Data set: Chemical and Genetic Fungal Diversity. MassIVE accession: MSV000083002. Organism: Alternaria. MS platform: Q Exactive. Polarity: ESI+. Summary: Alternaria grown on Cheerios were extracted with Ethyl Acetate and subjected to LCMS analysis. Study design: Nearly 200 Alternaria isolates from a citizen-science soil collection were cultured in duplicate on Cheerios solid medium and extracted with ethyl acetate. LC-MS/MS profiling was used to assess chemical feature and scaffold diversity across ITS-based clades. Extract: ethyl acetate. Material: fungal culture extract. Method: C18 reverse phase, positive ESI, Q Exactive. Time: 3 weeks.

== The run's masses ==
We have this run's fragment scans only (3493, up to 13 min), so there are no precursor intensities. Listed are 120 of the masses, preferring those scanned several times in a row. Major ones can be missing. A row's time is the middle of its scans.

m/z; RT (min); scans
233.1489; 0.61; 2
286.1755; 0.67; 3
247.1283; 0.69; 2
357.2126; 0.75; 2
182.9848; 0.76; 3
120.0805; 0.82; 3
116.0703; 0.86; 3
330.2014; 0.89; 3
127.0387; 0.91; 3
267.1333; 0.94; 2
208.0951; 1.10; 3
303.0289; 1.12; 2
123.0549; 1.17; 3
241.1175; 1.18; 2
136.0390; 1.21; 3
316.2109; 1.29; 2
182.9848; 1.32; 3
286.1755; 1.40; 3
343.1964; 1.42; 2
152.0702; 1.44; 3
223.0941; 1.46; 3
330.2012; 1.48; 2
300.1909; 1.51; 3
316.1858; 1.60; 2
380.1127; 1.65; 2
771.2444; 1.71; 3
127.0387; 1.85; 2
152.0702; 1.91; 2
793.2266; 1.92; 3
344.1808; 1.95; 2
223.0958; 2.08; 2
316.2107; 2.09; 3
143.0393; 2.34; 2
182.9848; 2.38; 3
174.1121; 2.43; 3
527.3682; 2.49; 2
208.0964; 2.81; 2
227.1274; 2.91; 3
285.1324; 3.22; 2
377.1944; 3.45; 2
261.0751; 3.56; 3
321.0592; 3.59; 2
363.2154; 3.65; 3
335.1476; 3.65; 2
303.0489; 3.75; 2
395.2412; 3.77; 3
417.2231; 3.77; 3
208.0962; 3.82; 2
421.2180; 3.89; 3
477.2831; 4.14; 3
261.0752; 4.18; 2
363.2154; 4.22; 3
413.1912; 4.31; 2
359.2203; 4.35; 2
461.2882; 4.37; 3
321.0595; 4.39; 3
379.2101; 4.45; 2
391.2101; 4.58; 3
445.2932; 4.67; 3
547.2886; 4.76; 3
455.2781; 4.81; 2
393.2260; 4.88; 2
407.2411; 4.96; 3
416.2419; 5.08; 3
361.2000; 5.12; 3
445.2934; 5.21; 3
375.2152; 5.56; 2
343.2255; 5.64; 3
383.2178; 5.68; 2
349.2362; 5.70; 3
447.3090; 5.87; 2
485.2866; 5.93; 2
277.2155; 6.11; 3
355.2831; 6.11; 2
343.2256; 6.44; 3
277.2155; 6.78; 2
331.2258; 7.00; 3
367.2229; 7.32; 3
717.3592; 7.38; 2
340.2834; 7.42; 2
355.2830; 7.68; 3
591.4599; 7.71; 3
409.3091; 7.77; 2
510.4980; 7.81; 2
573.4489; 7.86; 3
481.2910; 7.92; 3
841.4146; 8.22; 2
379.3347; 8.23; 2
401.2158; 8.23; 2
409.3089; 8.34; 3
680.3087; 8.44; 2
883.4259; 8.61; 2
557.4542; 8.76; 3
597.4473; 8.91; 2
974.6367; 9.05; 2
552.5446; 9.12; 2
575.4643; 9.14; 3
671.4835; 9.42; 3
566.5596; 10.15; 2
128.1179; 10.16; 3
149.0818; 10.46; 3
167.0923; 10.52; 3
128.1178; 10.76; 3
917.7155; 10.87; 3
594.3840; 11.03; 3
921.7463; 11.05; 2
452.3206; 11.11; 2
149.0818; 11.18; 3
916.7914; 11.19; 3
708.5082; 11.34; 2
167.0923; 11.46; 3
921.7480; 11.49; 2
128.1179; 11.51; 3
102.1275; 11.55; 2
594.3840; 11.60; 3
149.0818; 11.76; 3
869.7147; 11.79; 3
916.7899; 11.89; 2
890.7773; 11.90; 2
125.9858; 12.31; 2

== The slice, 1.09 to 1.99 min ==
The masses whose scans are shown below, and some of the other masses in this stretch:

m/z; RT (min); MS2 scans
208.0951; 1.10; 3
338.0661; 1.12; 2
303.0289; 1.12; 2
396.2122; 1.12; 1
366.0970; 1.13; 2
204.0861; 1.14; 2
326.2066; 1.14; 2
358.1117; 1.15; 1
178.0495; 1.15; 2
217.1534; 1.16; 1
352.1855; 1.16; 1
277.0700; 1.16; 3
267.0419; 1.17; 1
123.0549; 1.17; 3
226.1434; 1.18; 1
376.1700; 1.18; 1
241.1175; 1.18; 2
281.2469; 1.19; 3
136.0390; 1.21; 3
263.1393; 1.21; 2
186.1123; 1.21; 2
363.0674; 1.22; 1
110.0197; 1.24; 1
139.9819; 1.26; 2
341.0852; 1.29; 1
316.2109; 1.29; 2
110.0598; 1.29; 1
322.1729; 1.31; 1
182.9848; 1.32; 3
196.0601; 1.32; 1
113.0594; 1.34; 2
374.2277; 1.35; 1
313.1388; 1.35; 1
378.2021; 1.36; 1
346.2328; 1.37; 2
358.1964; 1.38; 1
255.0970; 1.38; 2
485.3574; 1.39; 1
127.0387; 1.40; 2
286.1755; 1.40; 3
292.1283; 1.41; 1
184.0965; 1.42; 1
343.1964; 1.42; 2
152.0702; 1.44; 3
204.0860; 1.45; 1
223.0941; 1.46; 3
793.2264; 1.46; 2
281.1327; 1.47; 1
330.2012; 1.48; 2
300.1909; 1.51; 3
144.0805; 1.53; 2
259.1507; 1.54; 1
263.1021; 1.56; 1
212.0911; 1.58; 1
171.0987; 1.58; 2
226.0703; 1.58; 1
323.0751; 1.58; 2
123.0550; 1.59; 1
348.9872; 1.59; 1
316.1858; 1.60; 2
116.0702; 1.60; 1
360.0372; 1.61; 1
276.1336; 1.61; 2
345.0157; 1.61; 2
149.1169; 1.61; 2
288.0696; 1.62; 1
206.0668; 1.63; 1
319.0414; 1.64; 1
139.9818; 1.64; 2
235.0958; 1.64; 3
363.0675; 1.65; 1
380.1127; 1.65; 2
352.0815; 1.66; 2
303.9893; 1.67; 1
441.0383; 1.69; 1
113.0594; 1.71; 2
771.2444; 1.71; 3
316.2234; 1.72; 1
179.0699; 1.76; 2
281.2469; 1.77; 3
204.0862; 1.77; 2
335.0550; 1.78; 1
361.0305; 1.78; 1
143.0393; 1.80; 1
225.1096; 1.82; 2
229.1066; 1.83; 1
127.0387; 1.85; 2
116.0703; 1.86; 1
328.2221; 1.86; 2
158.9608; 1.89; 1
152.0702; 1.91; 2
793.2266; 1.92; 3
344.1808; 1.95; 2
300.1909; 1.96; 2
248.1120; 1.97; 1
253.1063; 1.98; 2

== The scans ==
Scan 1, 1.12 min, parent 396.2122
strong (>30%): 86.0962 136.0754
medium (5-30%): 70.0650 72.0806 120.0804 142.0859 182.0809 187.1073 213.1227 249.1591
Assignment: Tentatively Leu-Tyr-Thr, CC(C)CC(N)C(=O)NC(Cc1ccc(O)cc1)C(=O)NC(C(=O)O)C(C)O or a related isomer (C19H29N3O6, [M+H]+). Estimated probability 0.52.
Peak assignments: 70.0650 = C4H8N+; 72.0806 = C4H10N+; 86.0962 = C5H12N+; 120.0804 = C8H10N+; 136.0754 = C8H10NO+; 142.0859 = C7H12NO2+; 182.0809 = C9H12NO3+; 187.1073 = C8H15N2O3+; 213.1227 = C10H17N2O3+ (loss of C9H13NO3); 249.1591 = C14H21N2O2+ (loss of C5H9NO4)

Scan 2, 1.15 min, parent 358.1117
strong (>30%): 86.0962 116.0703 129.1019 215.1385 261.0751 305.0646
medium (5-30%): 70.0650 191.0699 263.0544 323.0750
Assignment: Tentative composition C15H20NO9+. A better scan would help confirm this. Estimated probability 0.89.
Peak assignments: 191.0699 = C11H11O3+ (loss of C4H9NO6); 261.0751 = C14H13O5+; 263.0544 = C13H11O6+; 305.0646 = C15H13O7+ (loss of 2 H2O + NH3); 323.0750 = C15H15O8+ (loss of H2O + NH3)

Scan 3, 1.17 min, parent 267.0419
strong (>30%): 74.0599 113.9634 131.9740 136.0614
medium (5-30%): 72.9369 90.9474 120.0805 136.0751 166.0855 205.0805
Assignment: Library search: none. No confident formula. Small ions: 136.0751 C8H10NO+, 136.0614 C5H6N5+, 120.0805 C8H10N+. Often a marker: 136.0751 (tyrosine immonium), 136.0614 (protonated adenine); isomers are possible.

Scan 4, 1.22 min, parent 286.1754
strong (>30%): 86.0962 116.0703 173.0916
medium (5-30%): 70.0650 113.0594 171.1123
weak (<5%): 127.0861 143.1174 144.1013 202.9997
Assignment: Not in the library, but it fragments like H-Gly-Gly-Pro-OH (NCC(=O)NCC(=O)N1CCCC1C(=O)O) offset by +56.0626 = +C4H8. Formula C13H23N3O4, [M+H]+. The link is tentative.
Peak assignments: 70.0650 = C4H8N+; 116.0703 = C5H10NO2+ (loss of C8H14N2O2); 127.0861 = C6H11N2O+ (loss of C7H13NO3); 143.1174 = C7H15N2O+ (loss of C6H9NO3); 171.1123 = C8H15N2O2+ (loss of C5H9NO2); 173.0916 = C7H13N2O3+ (loss of C6H11NO)

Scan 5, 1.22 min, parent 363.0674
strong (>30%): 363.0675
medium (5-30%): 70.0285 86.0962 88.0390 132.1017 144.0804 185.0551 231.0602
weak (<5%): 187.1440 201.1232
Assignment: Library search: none. Ranked ion formulas (unconfirmed): C9H17N4NaO8P+ 0.12. Small ions: 144.0804 C10H10N+, 132.1017 C6H14NO2+, 88.0390 C3H6NO2+, 86.0962 C5H12N+, 70.0285 C3H4NO+. Often a marker: 86.0962 (leucine or isoleucine immonium); isomers are possible.

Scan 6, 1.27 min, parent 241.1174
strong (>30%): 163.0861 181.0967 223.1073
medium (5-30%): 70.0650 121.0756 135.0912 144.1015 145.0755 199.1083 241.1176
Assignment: Likely formula C11H16N2O4 ([M+H]+, ion C11H17N2O4+). Estimated probability 0.94.
Peak assignments: 70.0650 = C4H8N+ (loss of C7H9NO4); 121.0756 = C7H9N2+ (loss of C4H8O4); 135.0912 = C8H11N2+ (loss of C3H6O4); 144.1015 = C7H14NO2+ (loss of C4H3NO2); 145.0755 = C9H9N2+; 163.0861 = C9H11N2O+ (loss of C2H6O3); 181.0967 = C9H13N2O2+ (loss of C2H4O2); 223.1073 = C11H15N2O3+ (loss of H2O); 241.1176 = C11H17N2O4+ (precursor)

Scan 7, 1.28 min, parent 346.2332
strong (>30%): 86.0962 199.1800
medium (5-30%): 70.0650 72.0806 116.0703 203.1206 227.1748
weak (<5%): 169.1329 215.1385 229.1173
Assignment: Tentatively Leu-Leu-Thr, CC(C)CC(N)C(=O)NC(CC(C)C)C(=O)NC(C(=O)O)C(C)O or a related isomer (C16H31N3O5, [M+H]+). Estimated probability 0.50. Class: Polypeptides.
Peak assignments: 70.0650 = C4H8N+; 72.0806 = C4H10N+; 86.0962 = C5H12N+; 116.0703 = C5H10NO2+; 199.1800 = C11H23N2O+ (loss of C5H9NO4); 227.1748 = C12H23N2O2+ (loss of C4H9NO3)

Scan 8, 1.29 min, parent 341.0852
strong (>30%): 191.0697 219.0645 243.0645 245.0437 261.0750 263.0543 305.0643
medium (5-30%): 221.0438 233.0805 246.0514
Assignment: Ion formula C15H17O9+; adduct and structure open. Estimated probability 0.97.
Peak assignments: 191.0697 = C11H11O3+ (loss of C4H6O6); 219.0645 = C12H11O4+ (loss of C3H6O5); 221.0438 = C11H9O5+ (loss of C4H8O4); 233.0805 = C13H13O4+ (loss of C2H4O5); 243.0645 = C14H11O4+; 245.0437 = C13H9O5+; 246.0514 = C13H10O5+•; 261.0750 = C14H13O5+ (loss of CH4O4); 263.0543 = C13H11O6+ (loss of C2H6O3); 305.0643 = C15H13O7+ (loss of 2 H2O)

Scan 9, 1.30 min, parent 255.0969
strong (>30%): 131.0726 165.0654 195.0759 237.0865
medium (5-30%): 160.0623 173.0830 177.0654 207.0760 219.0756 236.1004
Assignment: Ion formula C11H15N2O5+; adduct and structure open. Estimated probability 1.00. Class: Benzene and substituted derivatives.
Peak assignments: 131.0726 = C9H9N+•; 165.0654 = C8H9N2O2+ (loss of C3H6O3); 177.0654 = C9H9N2O2+ (loss of C2H6O3); 195.0759 = C9H11N2O3+ (loss of C2H4O2); 207.0760 = C10H11N2O3+ (loss of CH4O2); 219.0756 = C11H11N2O3+ (loss of 2 H2O); 237.0865 = C11H13N2O4+ (loss of H2O)

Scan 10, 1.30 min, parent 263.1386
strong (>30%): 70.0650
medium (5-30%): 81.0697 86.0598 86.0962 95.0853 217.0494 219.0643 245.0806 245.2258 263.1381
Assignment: Likely Prolylyphenylalanine, O=C(O)C(Cc1ccccc1)NC(=O)C1CCCN1 or a close isomer (C14H18N2O3, [M+H]+). Estimated probability 0.75. Class: Carboxylic acids and derivatives.
Peak assignments: 70.0650 = C4H8N+ (loss of C10H11NO3); 81.0697 = C6H9+ (loss of C8H10N2O3); 86.0598 = C4H8NO+ (loss of C10H11NO2); 86.0962 = C5H12N+ (loss of C9H7NO3); 95.0853 = C7H11+ (loss of C7H8N2O3); 263.1381 = C14H19N2O3+ (precursor)

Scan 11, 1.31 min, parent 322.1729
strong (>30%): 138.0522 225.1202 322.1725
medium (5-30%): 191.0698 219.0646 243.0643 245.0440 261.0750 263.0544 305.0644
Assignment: Tentative composition C14H25N3NaO4+.

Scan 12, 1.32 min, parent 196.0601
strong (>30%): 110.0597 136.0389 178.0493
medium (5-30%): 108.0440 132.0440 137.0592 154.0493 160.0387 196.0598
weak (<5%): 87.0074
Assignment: Ion formula C9H10NO4+; adduct and structure open. Estimated probability 1.00.
Peak assignments: 87.0074 = C3H3O3+ (loss of C6H7NO); 108.0440 = C6H6NO+ (loss of C3H4O3); 110.0597 = C6H8NO+ (loss of C3H2O3); 132.0440 = C8H6NO+ (loss of CH2O2 + H2O); 136.0389 = C7H6NO2+ (loss of C2H4O2); 137.0592 = C8H9O2+ (loss of CHNO2); 154.0493 = C7H8NO3+ (loss of C2H2O); 160.0387 = C9H6NO2+ (loss of 2 H2O); 178.0493 = C9H8NO3+ (loss of H2O); 196.0598 = C9H10NO4+ (precursor)

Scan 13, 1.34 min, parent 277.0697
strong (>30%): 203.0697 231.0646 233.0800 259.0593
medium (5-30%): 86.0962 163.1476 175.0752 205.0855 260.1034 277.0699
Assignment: Formula C14H12O6 ([M+H]+), rings plus double bonds: 9. No structure assigned.
Peak assignments: 175.0752 = C11H11O2+ (loss of C3H2O4); 203.0697 = C12H11O3+ (loss of C2H2O3); 205.0855 = C12H13O3+ (loss of C2O3); 231.0646 = C13H11O4+ (loss of CH2O2); 233.0800 = C13H13O4+ (loss of CO2); 259.0593 = C14H11O5+ (loss of H2O); 277.0699 = C14H13O6+ (precursor)

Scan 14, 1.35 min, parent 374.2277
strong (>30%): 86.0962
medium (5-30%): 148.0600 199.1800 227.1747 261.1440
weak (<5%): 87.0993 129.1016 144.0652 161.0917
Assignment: Tentatively Ile-Ile-Glu, CCC(C)C(N)C(=O)NC(C(=O)NC(CCC(=O)O)C(=O)O)C(C)CC or a related isomer (C17H31N3O6, [M+H]+). Estimated probability 0.51.
Candidates for C17H31N3O6 [M+H]+, with the chance of each: Ile-Ile-Glu, CCC(C)C(N)C(=O)NC(C(=O)NC(CCC(=O)O)C(=O)O)C(C)CC (0.17); Leu-Leu-Glu, CC(C)CC(N)C(=O)NC(CC(C)C)C(=O)NC(CCC(=O)O)C(=O)O (0.10); Ile-Leu-Glu, CCC(C)C(N)C(=O)NC(CC(C)C)C(=O)NC(CCC(=O)O)C(=O)O (0.07); Leu-Ile-Glu, CCC(C)C(NC(=O)C(N)CC(C)C)C(=O)NC(CCC(=O)O)C(=O)O (0.05); other (0.61)
Peak assignments: 86.0962 = C5H12N+; 148.0600 = C5H10NO4+; 161.0917 = C6H13N2O3+; 199.1800 = C11H23N2O+ (loss of C6H9NO5); 227.1747 = C12H23N2O2+ (loss of C5H9NO4); 261.1440 = C11H21N2O5+ (loss of C6H11NO)

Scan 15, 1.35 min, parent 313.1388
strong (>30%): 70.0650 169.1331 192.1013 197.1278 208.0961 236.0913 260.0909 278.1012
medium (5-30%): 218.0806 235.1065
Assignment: Ion formula C14H21N2O6+; adduct and structure open. Estimated probability 0.93.
Peak assignments: 70.0650 = C4H8N+; 169.1331 = C9H17N2O+ (loss of C5H4O5); 192.1013 = C11H14NO2+ (loss of C3H7NO4); 197.1278 = C10H17N2O2+ (loss of C4H4O4); 208.0961 = C11H14NO3+ (loss of C3H7NO3); 218.0806 = C12H12NO3+; 235.1065 = C12H15N2O3+ (loss of C2H6O3); 236.0913 = C12H14NO4+ (loss of C2H7NO2); 260.0909 = C14H14NO4+ (loss of 2 H2O + NH3); 278.1012 = C14H16NO5+ (loss of H2O + NH3)

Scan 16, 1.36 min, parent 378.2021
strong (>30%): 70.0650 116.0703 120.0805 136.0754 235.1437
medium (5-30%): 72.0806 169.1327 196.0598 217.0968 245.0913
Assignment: Tentatively Tyr-Val-Pro, CC(C)C(NC(=O)C(N)Cc1ccc(O)cc1)C(=O)N1CCCC1C(=O)O or a related isomer (C19H27N3O5, [M+H]+). Estimated probability 0.52. Class: Carboxylic acids and derivatives.
Candidates for C19H27N3O5 [M+H]+, with the chance of each: Tyr-Val-Pro, CC(C)C(NC(=O)C(N)Cc1ccc(O)cc1)C(=O)N1CCCC1C(=O)O (0.40); Val-Tyr-Pro, CC(C)C(N)C(=O)NC(Cc1ccc(O)cc1)C(=O)N1CCCC1C(=O)O (0.08); other (0.52)
Peak assignments: 70.0650 = C4H8N+; 72.0806 = C4H10N+; 116.0703 = C5H10NO2+; 120.0805 = C8H10N+; 136.0754 = C8H10NO+; 169.1327 = C9H17N2O+; 196.0598 = C9H10NO4+ (loss of C10H18N2O); 217.0968 = C12H13N2O2+ (loss of C7H15NO3); 235.1437 = C13H19N2O2+ (loss of C6H9NO3); 245.0913 = C13H13N2O3+ (loss of C6H15NO2)

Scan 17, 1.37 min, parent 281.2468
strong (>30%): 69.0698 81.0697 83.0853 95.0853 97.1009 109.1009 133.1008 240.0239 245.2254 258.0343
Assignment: Ion formula C18H33O2+; adduct and structure open. Estimated probability 1.00. Class: Fatty Acyls.
Peak assignments: 69.0698 = C5H9+; 81.0697 = C6H9+; 83.0853 = C6H11+ (loss of C12H22O2); 95.0853 = C7H11+ (loss of C11H22O2); 97.1009 = C7H13+ (loss of C11H20O2); 109.1009 = C8H13+ (loss of C10H20O2); 133.1008 = C10H13+; 245.2254 = C18H29+ (loss of 2 H2O)

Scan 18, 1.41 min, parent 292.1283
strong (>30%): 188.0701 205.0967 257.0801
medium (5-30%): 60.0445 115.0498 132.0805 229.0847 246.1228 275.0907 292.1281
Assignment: Likely NC(CO)C(=O)NC(Cc1c[nH]c2ccccc12)C(=O)O or a close isomer (C14H17N3O4, [M+H]+). Estimated probability 0.70. Class: Carboxylic acids and derivatives.
Peak assignments: 60.0445 = C2H6NO+; 115.0498 = C4H7N2O2+ (loss of C10H11NO2); 132.0805 = C9H10N+ (loss of C5H8N2O4); 188.0701 = C11H10NO2+ (loss of C3H8N2O2); 205.0967 = C11H13N2O2+ (loss of C3H5NO2); 246.1228 = C13H16N3O2+ (loss of CH2O2); 292.1281 = C14H18N3O4+ (precursor)

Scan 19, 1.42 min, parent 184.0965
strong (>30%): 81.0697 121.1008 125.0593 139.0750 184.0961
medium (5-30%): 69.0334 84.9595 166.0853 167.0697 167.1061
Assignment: Likely formula C9H13NO3 ([M+H]+, ion C9H14NO3+). Estimated probability 0.90.
Candidates for C9H13NO3 [M+H]+, with the chance of each: 3-Aipta, CC(=O)C1=C(O)C(C(C)C)NC1=O (0.19); other (0.81)
Peak assignments: 69.0334 = C4H5O+ (loss of C5H9NO2); 81.0697 = C6H9+ (loss of C3H5NO3); 125.0593 = C7H9O2+ (loss of C2H5NO); 139.0750 = C8H11O2+ (loss of CH3NO); 166.0853 = C9H12NO2+ (loss of H2O); 167.0697 = C9H11O3+ (loss of NH3); 184.0961 = C9H14NO3+ (precursor)

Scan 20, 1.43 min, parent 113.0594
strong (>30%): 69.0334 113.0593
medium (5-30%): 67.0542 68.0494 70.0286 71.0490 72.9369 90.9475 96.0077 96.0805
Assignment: Ion formula C6H9O2+; adduct and structure open. Estimated probability 1.00.
Candidates for C6H10O3 [M+H-H2O]+, with the chance of each: (Hydroxyethyl)methacrylate, C=C(C)C(=O)OCCO (0.14); other (0.86)
Peak assignments: 67.0542 = C5H7+ (loss of CH2O2); 69.0334 = C4H5O+ (loss of C2H4O); 71.0490 = C4H7O+ (loss of C2H2O); 113.0593 = C6H9O2+ (precursor)

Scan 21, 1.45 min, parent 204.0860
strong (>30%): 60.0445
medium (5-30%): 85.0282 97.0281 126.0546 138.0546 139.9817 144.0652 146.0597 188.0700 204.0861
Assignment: Tentative composition C8H14NO5+. Estimated probability 0.77.
Peak assignments: 60.0445 = C2H6NO+ (loss of C6H8O4); 85.0282 = C4H5O2+ (loss of C4H9NO3); 97.0281 = C5H5O2+ (loss of C3H9NO3); 126.0546 = C6H8NO2+ (loss of C2H6O3); 138.0546 = C7H8NO2+; 144.0652 = C6H10NO3+ (loss of C2H4O2); 204.0861 = C8H14NO5+ (precursor)

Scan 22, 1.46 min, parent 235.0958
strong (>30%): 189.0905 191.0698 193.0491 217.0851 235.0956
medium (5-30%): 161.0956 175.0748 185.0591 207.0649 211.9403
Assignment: Ion formula C13H15O4+; adduct and structure open. Estimated probability 1.00.
Peak assignments: 161.0956 = C11H13O+ (loss of C2H2O3); 175.0748 = C11H11O2+ (loss of C2H4O2); 185.0591 = C12H9O2+; 189.0905 = C12H13O2+ (loss of CH2O2); 191.0698 = C11H11O3+ (loss of C2H4O); 193.0491 = C10H9O4+ (loss of C3H6); 207.0649 = C11H11O4+ (loss of C2H4); 217.0851 = C13H13O3+ (loss of H2O); 235.0956 = C13H15O4+ (precursor)

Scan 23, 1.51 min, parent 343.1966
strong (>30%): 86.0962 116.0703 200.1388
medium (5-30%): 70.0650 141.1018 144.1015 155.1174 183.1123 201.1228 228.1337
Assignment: Likely formula C15H26N4O5 ([M+H]+, ion C15H27N4O5+). Estimated probability 0.98. Class: Carboxylic acids and derivatives.
Candidates for C15H26N4O5 [M+H]+, with the chance of each: Asn-Ile-Pro, CCC(C)C(NC(=O)C(N)CC(N)=O)C(=O)N1CCCC1C(=O)O (0.27); Asn-Leu-Pro, CC(C)CC(NC(=O)C(N)CC(N)=O)C(=O)N1CCCC1C(=O)O (0.09); other (0.64)
Peak assignments: 70.0650 = C4H8N+; 86.0962 = C5H12N+; 116.0703 = C5H10NO2+; 141.1018 = C7H13N2O+; 144.1015 = C7H14NO2+ (loss of C8H13N3O3); 155.1174 = C8H15N2O+ (loss of C7H12N2O4); 183.1123 = C9H15N2O2+ (loss of C6H12N2O3); 200.1388 = C9H18N3O2+ (loss of C6H9NO3); 201.1228 = C9H17N2O3+ (loss of C6H10N2O2); 228.1337 = C10H18N3O3+ (loss of C5H9NO2)

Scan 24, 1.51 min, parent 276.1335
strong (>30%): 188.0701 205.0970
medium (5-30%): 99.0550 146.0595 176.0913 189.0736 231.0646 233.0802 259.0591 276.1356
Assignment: Likely Alanyl-tryptophan, CC(N)C(=O)NC(Cc1c[nH]c2ccccc12)C(=O)O or a close isomer (C14H17N3O3, [M+H]+). Estimated probability 0.72. Class: Carboxylic acids and derivatives.
Peak assignments: 99.0550 = C4H7N2O+ (loss of C10H11NO2); 146.0595 = C9H8NO+ (loss of C5H10N2O2); 188.0701 = C11H10NO2+ (loss of C3H8N2O); 205.0970 = C11H13N2O2+ (loss of C3H5NO); 276.1356 = C14H18N3O3+ (precursor)

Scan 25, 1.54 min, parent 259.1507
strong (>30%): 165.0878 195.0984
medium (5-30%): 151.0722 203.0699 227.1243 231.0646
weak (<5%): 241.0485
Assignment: Likely formula C9H18N6O3 ([M+H]+, ion C9H19N6O3+). Estimated probability 0.96. Class: Triazines.
Candidates for C9H18N6O3 [M+H]+, with the chance of each: COCNc1nc(NCOC)nc(NCOC)n1 (0.45); COCNc1nc(N)nc(N(COC)COC)n1 (0.24); other (0.31)
Peak assignments: 165.0878 = C6H9N6+; 195.0984 = C7H11N6O+; 227.1243 = C8H15N6O2+ (loss of CH4O)

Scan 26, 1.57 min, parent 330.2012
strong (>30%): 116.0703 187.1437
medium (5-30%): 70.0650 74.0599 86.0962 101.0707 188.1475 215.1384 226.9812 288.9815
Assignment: Likely formula C15H27N3O5 ([M+H]+, ion C15H28N3O5+). Estimated probability 0.98. Class: Carboxylic acids and derivatives.
Candidates for C15H27N3O5 [M+H]+, with the chance of each: Thr-Ile-Pro, CCC(C)C(NC(=O)C(N)C(C)O)C(=O)N1CCCC1C(=O)O (0.17); Thr-Leu-Pro, CC(C)CC(NC(=O)C(N)C(C)O)C(=O)N1CCCC1C(=O)O (0.09); other (0.74)
Peak assignments: 70.0650 = C4H8N+; 74.0599 = C3H8NO+; 86.0962 = C5H12N+; 101.0707 = C4H9N2O+; 116.0703 = C5H10NO2+; 187.1437 = C9H19N2O2+ (loss of C6H9NO3); 215.1384 = C10H19N2O3+ (loss of C5H9NO2)

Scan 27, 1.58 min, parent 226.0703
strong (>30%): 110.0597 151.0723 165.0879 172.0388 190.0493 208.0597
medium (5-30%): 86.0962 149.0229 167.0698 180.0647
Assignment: Likely formula C10H11NO5 ([M+H]+, ion C10H12NO5+). Estimated probability 0.98.
Candidates for C10H11NO5 [M+H]+, with the chance of each: O=C(O)CC(O)C(=O)Nc1ccccc1O (in silico) (0.07); O=C(CC(O)C(=O)O)Nc1ccccc1O (in silico) (0.03); other (0.90)
Peak assignments: 110.0597 = C6H8NO+ (loss of C4H4O4); 149.0229 = C8H5O3+ (loss of C2H7NO2); 167.0698 = C9H11O3+ (loss of CHNO2); 172.0388 = C10H6NO2+ (loss of 3 H2O); 180.0647 = C9H10NO3+ (loss of CH2O2); 190.0493 = C10H8NO3+ (loss of 2 H2O); 208.0597 = C10H10NO4+ (loss of H2O)

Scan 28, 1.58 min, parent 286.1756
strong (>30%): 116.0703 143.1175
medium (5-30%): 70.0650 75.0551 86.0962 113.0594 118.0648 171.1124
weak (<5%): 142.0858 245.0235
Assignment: Tentatively Ala-Val-Pro, CC(N)C(=O)NC(C(=O)N1CCCC1C(=O)O)C(C)C or a related isomer (C13H23N3O4, [M+H]+). Estimated probability 0.52. Class: Carboxylic acids and derivatives.
Candidates for C13H23N3O4 [M+H]+, with the chance of each: Ala-Val-Pro, CC(N)C(=O)NC(C(=O)N1CCCC1C(=O)O)C(C)C (0.41); Val-Ala-Pro, CC(NC(=O)C(N)C(C)C)C(=O)N1CCCC1C(=O)O (0.04); CC(C)CC(N)C(=O)NCC(=O)N1CCCC1C(=O)O (0.04); other (0.51)
Peak assignments: 70.0650 = C4H8N+; 75.0551 = C2H7N2O+; 86.0962 = C5H12N+; 113.0594 = C6H9O2+ (loss of C7H15N3O2); 116.0703 = C5H10NO2+ (loss of C8H14N2O2); 118.0648 = C8H8N+; 143.1175 = C7H15N2O+ (loss of C6H9NO3); 171.1124 = C8H15N2O2+ (loss of C5H9NO2)

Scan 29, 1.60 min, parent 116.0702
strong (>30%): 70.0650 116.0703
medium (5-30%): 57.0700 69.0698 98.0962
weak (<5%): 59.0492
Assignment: Ion formula C5H10NO2+; adduct and structure open. Estimated probability 1.00. Class: Carboxylic acids and derivatives. Possibly formed in the source.
Peak assignments: 57.0700 = C4H9+ (loss of CHNO2); 59.0492 = C3H7O+ (loss of C2H3NO); 70.0650 = C4H8N+ (loss of CH2O2); 116.0703 = C5H10NO2+ (precursor)

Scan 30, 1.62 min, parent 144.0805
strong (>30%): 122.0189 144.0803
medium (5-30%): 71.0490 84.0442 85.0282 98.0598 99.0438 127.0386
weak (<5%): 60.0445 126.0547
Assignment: Tentative composition C10H10N+. A better scan would help confirm this.

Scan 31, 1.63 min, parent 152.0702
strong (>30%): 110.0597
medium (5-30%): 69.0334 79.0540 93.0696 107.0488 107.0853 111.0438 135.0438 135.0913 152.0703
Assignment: Ion formula C8H10NO2+; adduct and structure open. Estimated probability 1.00.
Peak assignments: 69.0334 = C4H5O+ (loss of C4H5NO); 79.0540 = C6H7+ (loss of C2H3NO2); 93.0696 = C7H9+ (loss of CHNO2); 107.0488 = C7H7O+ (loss of CH3NO); 110.0597 = C6H8NO+ (loss of C2H2O); 111.0438 = C6H7O2+ (loss of C2H3N); 135.0438 = C8H7O2+ (loss of NH3); 152.0703 = C8H10NO2+ (precursor)

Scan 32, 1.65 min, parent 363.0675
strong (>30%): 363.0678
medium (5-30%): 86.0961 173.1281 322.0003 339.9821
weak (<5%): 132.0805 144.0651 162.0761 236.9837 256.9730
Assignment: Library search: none. No confident formula. Small ions: 162.0761 C6H12NO4+, 144.0651 C6H10NO3+, 132.0805 C9H10N+, 86.0961 C5H12N+. Often a marker: 86.0961 (leucine or isoleucine immonium); isomers are possible.

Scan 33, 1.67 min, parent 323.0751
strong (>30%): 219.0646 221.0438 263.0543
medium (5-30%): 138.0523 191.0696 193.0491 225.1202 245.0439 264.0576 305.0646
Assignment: Likely formula C15H14O8 ([M+H]+, ion C15H15O8+). Estimated probability 0.97.
Candidates for C15H14O8 [M+H]+, with the chance of each: COc1cc(O)c(C(=O)O)c(C2=CC(=O)OC2(C)CC(=O)O)c1 (0.16); COc1cc(O)c2c(c1)C1(CC(=O)OC1(C)CC(=O)O)OC2=O (0.04); COc1cc(O)c2c(c1)C1(CC(=O)O)OC(=O)CC1(C)OC2=O (0.04); other (0.76)
Peak assignments: 191.0696 = C11H11O3+ (loss of C4H4O5); 193.0491 = C10H9O4+ (loss of C5H6O4); 219.0646 = C12H11O4+ (loss of C3H4O4); 221.0438 = C11H9O5+ (loss of C4H6O3); 245.0439 = C13H9O5+ (loss of C2H6O3); 263.0543 = C13H11O6+ (loss of C2H4O2); 305.0646 = C15H13O7+ (loss of H2O)

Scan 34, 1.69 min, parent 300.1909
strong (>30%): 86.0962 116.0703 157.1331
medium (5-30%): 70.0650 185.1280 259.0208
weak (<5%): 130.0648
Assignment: Likely formula C14H25N3O4 ([M+H]+, ion C14H26N3O4+). Estimated probability 0.99. Class: Carboxylic acids and derivatives.
Candidates for C14H25N3O4 [M+H]+, with the chance of each: Ala-Ile-Pro, CCC(C)C(NC(=O)C(C)N)C(=O)N1CCCC1C(=O)O (0.11); Ala-Leu-Pro, CC(C)CC(NC(=O)C(C)N)C(=O)N1CCCC1C(=O)O (0.09); other (0.80)
Peak assignments: 70.0650 = C4H8N+; 86.0962 = C5H12N+; 116.0703 = C5H10NO2+ (loss of C9H16N2O2); 157.1331 = C8H17N2O+ (loss of C6H9NO3); 185.1280 = C9H17N2O2+ (loss of C5H9NO2)

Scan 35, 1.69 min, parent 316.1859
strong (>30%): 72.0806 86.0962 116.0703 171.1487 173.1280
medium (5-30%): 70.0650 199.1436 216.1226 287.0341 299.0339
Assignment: Likely formula C14H25N3O5 ([M+H]+, ion C14H26N3O5+). Estimated probability 0.96.
Peak assignments: 70.0650 = C4H8N+; 72.0806 = C4H10N+; 86.0962 = C5H12N+; 116.0703 = C5H10NO2+; 171.1487 = C9H19N2O+ (loss of C5H7NO4); 173.1280 = C8H17N2O2+ (loss of C6H9NO3); 199.1436 = C10H19N2O2+ (loss of C4H7NO3); 216.1226 = C10H18NO4+ (loss of C4H8N2O)

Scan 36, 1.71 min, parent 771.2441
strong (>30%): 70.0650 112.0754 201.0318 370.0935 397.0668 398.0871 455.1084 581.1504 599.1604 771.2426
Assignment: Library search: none. No confident formula. Small ions: 112.0754 C6H10NO+, 70.0650 C4H8N+. Often a marker: 70.0650 (proline immonium); isomers are possible.

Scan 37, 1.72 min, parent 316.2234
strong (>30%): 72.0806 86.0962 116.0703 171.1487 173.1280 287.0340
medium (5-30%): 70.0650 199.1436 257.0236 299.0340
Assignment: Likely formula C15H29N3O4 ([M+H]+, ion C15H30N3O4+). Estimated probability 0.93.
Peak assignments: 70.0650 = C4H8N+; 72.0806 = C4H10N+; 86.0962 = C5H12N+; 116.0703 = C5H10NO2+; 171.1487 = C9H19N2O+ (loss of C6H11NO3); 173.1280 = C8H17N2O2+ (loss of C7H13NO2); 199.1436 = C10H19N2O2+ (loss of C5H11NO2)

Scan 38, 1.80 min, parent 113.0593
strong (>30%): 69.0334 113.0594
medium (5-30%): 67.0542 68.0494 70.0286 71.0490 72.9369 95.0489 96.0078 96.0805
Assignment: Ion formula C6H9O2+; adduct and structure open. Estimated probability 1.00.
Candidates for C6H10O3 [M+H-H2O]+, with the chance of each: (Hydroxyethyl)methacrylate, C=C(C)C(=O)OCCO (0.14); other (0.86)
Peak assignments: 67.0542 = C5H7+ (loss of CH2O2); 69.0334 = C4H5O+ (loss of C2H4O); 71.0490 = C4H7O+ (loss of C2H2O); 95.0489 = C6H7O+ (loss of H2O); 113.0594 = C6H9O2+ (precursor)

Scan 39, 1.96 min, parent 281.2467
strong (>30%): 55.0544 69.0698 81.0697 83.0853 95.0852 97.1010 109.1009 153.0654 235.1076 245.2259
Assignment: Ion formula C18H33O2+; adduct and structure open. Estimated probability 1.00. Class: Fatty Acyls.
Peak assignments: 55.0544 = C4H7+; 69.0698 = C5H9+; 81.0697 = C6H9+; 83.0853 = C6H11+ (loss of C12H22O2); 95.0852 = C7H11+ (loss of C11H22O2); 97.1010 = C7H13+ (loss of C11H20O2); 109.1009 = C8H13+ (loss of C10H20O2); 245.2259 = C18H29+ (loss of 2 H2O)

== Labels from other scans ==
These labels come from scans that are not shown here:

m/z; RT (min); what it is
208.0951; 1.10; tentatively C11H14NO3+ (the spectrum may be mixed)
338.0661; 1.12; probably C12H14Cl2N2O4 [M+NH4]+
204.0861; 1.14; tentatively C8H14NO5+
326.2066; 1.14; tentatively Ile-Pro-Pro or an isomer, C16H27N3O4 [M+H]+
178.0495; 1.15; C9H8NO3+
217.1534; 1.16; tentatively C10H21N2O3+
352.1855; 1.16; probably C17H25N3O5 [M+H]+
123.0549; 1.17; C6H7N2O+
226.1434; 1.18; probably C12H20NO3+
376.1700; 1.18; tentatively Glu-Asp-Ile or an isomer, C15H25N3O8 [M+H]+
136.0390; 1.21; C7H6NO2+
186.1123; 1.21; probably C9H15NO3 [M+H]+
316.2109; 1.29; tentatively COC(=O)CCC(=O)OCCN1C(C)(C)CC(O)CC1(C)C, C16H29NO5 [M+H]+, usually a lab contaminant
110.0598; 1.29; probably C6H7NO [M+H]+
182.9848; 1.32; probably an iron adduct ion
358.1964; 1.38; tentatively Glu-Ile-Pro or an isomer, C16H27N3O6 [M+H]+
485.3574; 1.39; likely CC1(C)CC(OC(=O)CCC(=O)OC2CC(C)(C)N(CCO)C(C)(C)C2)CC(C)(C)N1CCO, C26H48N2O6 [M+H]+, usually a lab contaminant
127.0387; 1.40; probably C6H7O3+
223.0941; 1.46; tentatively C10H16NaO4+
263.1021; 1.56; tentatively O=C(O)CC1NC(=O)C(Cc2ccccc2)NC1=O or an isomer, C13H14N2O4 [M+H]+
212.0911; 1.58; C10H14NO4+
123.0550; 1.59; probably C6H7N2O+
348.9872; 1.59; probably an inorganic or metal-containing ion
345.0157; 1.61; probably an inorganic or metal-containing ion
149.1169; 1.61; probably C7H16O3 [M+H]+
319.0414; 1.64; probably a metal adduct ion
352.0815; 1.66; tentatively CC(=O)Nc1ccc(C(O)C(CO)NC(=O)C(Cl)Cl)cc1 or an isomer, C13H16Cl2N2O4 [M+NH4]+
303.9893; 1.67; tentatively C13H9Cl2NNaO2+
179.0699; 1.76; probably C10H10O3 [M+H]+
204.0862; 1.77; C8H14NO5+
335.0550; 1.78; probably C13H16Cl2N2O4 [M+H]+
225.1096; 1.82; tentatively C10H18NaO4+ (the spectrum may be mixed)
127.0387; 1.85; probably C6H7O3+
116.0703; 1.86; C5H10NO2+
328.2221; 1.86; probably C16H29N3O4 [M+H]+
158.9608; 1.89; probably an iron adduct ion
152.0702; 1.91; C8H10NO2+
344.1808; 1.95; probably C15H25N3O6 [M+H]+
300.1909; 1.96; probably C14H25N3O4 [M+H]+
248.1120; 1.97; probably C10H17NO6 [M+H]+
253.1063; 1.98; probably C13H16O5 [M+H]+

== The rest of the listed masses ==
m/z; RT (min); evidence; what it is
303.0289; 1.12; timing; probably [M+H-H2O]+ of the molecule that gives 338.0661 (C12H14Cl2N2O4)
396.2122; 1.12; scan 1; tentatively Leu-Tyr-Thr or an isomer, C19H29N3O6 [M+H]+
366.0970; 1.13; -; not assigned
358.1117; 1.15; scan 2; tentatively C15H20NO9+
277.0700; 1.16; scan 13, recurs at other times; probably C14H12O6 [M+H]+ (perhaps background, or a peak's tail)
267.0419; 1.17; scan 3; not assigned
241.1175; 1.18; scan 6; probably C11H16N2O4 [M+H]+
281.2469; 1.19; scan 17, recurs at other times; C18H33O2+ (perhaps background, or a peak's tail)
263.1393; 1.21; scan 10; likely Prolylyphenylalanine or an isomer, C14H18N2O3 [M+H]+
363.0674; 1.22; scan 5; not assigned
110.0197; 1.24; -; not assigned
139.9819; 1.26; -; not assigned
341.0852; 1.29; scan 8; C15H17O9+
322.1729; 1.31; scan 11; tentatively C14H25N3NaO4+
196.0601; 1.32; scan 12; C9H10NO4+
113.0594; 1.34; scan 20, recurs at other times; C6H9O2+ (perhaps background, or a peak's tail)
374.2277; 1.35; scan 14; tentatively Ile-Ile-Glu or an isomer, C17H31N3O6 [M+H]+
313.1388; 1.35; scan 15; C14H21N2O6+
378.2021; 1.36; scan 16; tentatively Tyr-Val-Pro or an isomer, C19H27N3O5 [M+H]+
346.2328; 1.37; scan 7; tentatively Leu-Leu-Thr or an isomer, C16H31N3O5 [M+H]+
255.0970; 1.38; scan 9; C11H15N2O5+
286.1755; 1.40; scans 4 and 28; tentatively Ala-Val-Pro or an isomer, C13H23N3O4 [M+H]+
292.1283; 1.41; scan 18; likely NC(CO)C(=O)NC(Cc1c[nH]c2ccccc12)C(=O)O or an isomer, C14H17N3O4 [M+H]+
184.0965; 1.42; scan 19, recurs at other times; probably C9H13NO3 [M+H]+ (perhaps background, or a peak's tail)
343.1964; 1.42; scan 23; probably C15H26N4O5 [M+H]+
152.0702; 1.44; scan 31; C8H10NO2+
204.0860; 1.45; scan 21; tentatively C8H14NO5+
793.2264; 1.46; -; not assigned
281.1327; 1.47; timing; probably [M+Na]+ of the molecule that gives 259.1507 (C9H18N6O3)
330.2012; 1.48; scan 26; probably C15H27N3O5 [M+H]+
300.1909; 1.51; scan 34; probably C14H25N3O4 [M+H]+
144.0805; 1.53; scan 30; tentatively C10H10N+
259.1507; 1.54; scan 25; probably C9H18N6O3 [M+H]+
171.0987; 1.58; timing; probably [M+Na]+ of the molecule that gives 149.1169 (C7H16O3)
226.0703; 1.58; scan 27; probably C10H11NO5 [M+H]+
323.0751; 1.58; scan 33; probably C15H14O8 [M+H]+
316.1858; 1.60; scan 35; probably C14H25N3O5 [M+H]+
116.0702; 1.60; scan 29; C5H10NO2+
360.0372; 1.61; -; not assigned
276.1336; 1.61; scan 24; likely Alanyl-tryptophan or an isomer, C14H17N3O3 [M+H]+
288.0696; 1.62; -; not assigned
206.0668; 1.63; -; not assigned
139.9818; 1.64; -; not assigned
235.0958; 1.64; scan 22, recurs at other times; C13H15O4+ (perhaps background, or a peak's tail)
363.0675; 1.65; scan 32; not assigned
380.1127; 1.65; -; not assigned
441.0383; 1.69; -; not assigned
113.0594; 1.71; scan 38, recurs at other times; C6H9O2+ (perhaps background, or a peak's tail)
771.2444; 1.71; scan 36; not assigned
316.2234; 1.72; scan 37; probably C15H29N3O4 [M+H]+
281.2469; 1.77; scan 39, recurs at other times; C18H33O2+ (perhaps background, or a peak's tail)
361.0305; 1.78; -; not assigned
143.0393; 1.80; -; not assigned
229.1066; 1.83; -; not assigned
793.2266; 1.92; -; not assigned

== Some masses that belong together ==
- At 1.12 min, 2 masses probably come from one molecule, C12H14Cl2N2O4: 338.0661 [M+NH4]+ and 303.0289 [M+H-H2O]+.
- At 1.54 min, 2 masses probably come from one molecule, C9H18N6O3: 259.1507 [M+H]+ and 281.1327 [M+Na]+.
- At 1.61 min, 2 masses probably come from one molecule, C7H16O3: 149.1169 [M+H]+ and 171.0987 [M+Na]+.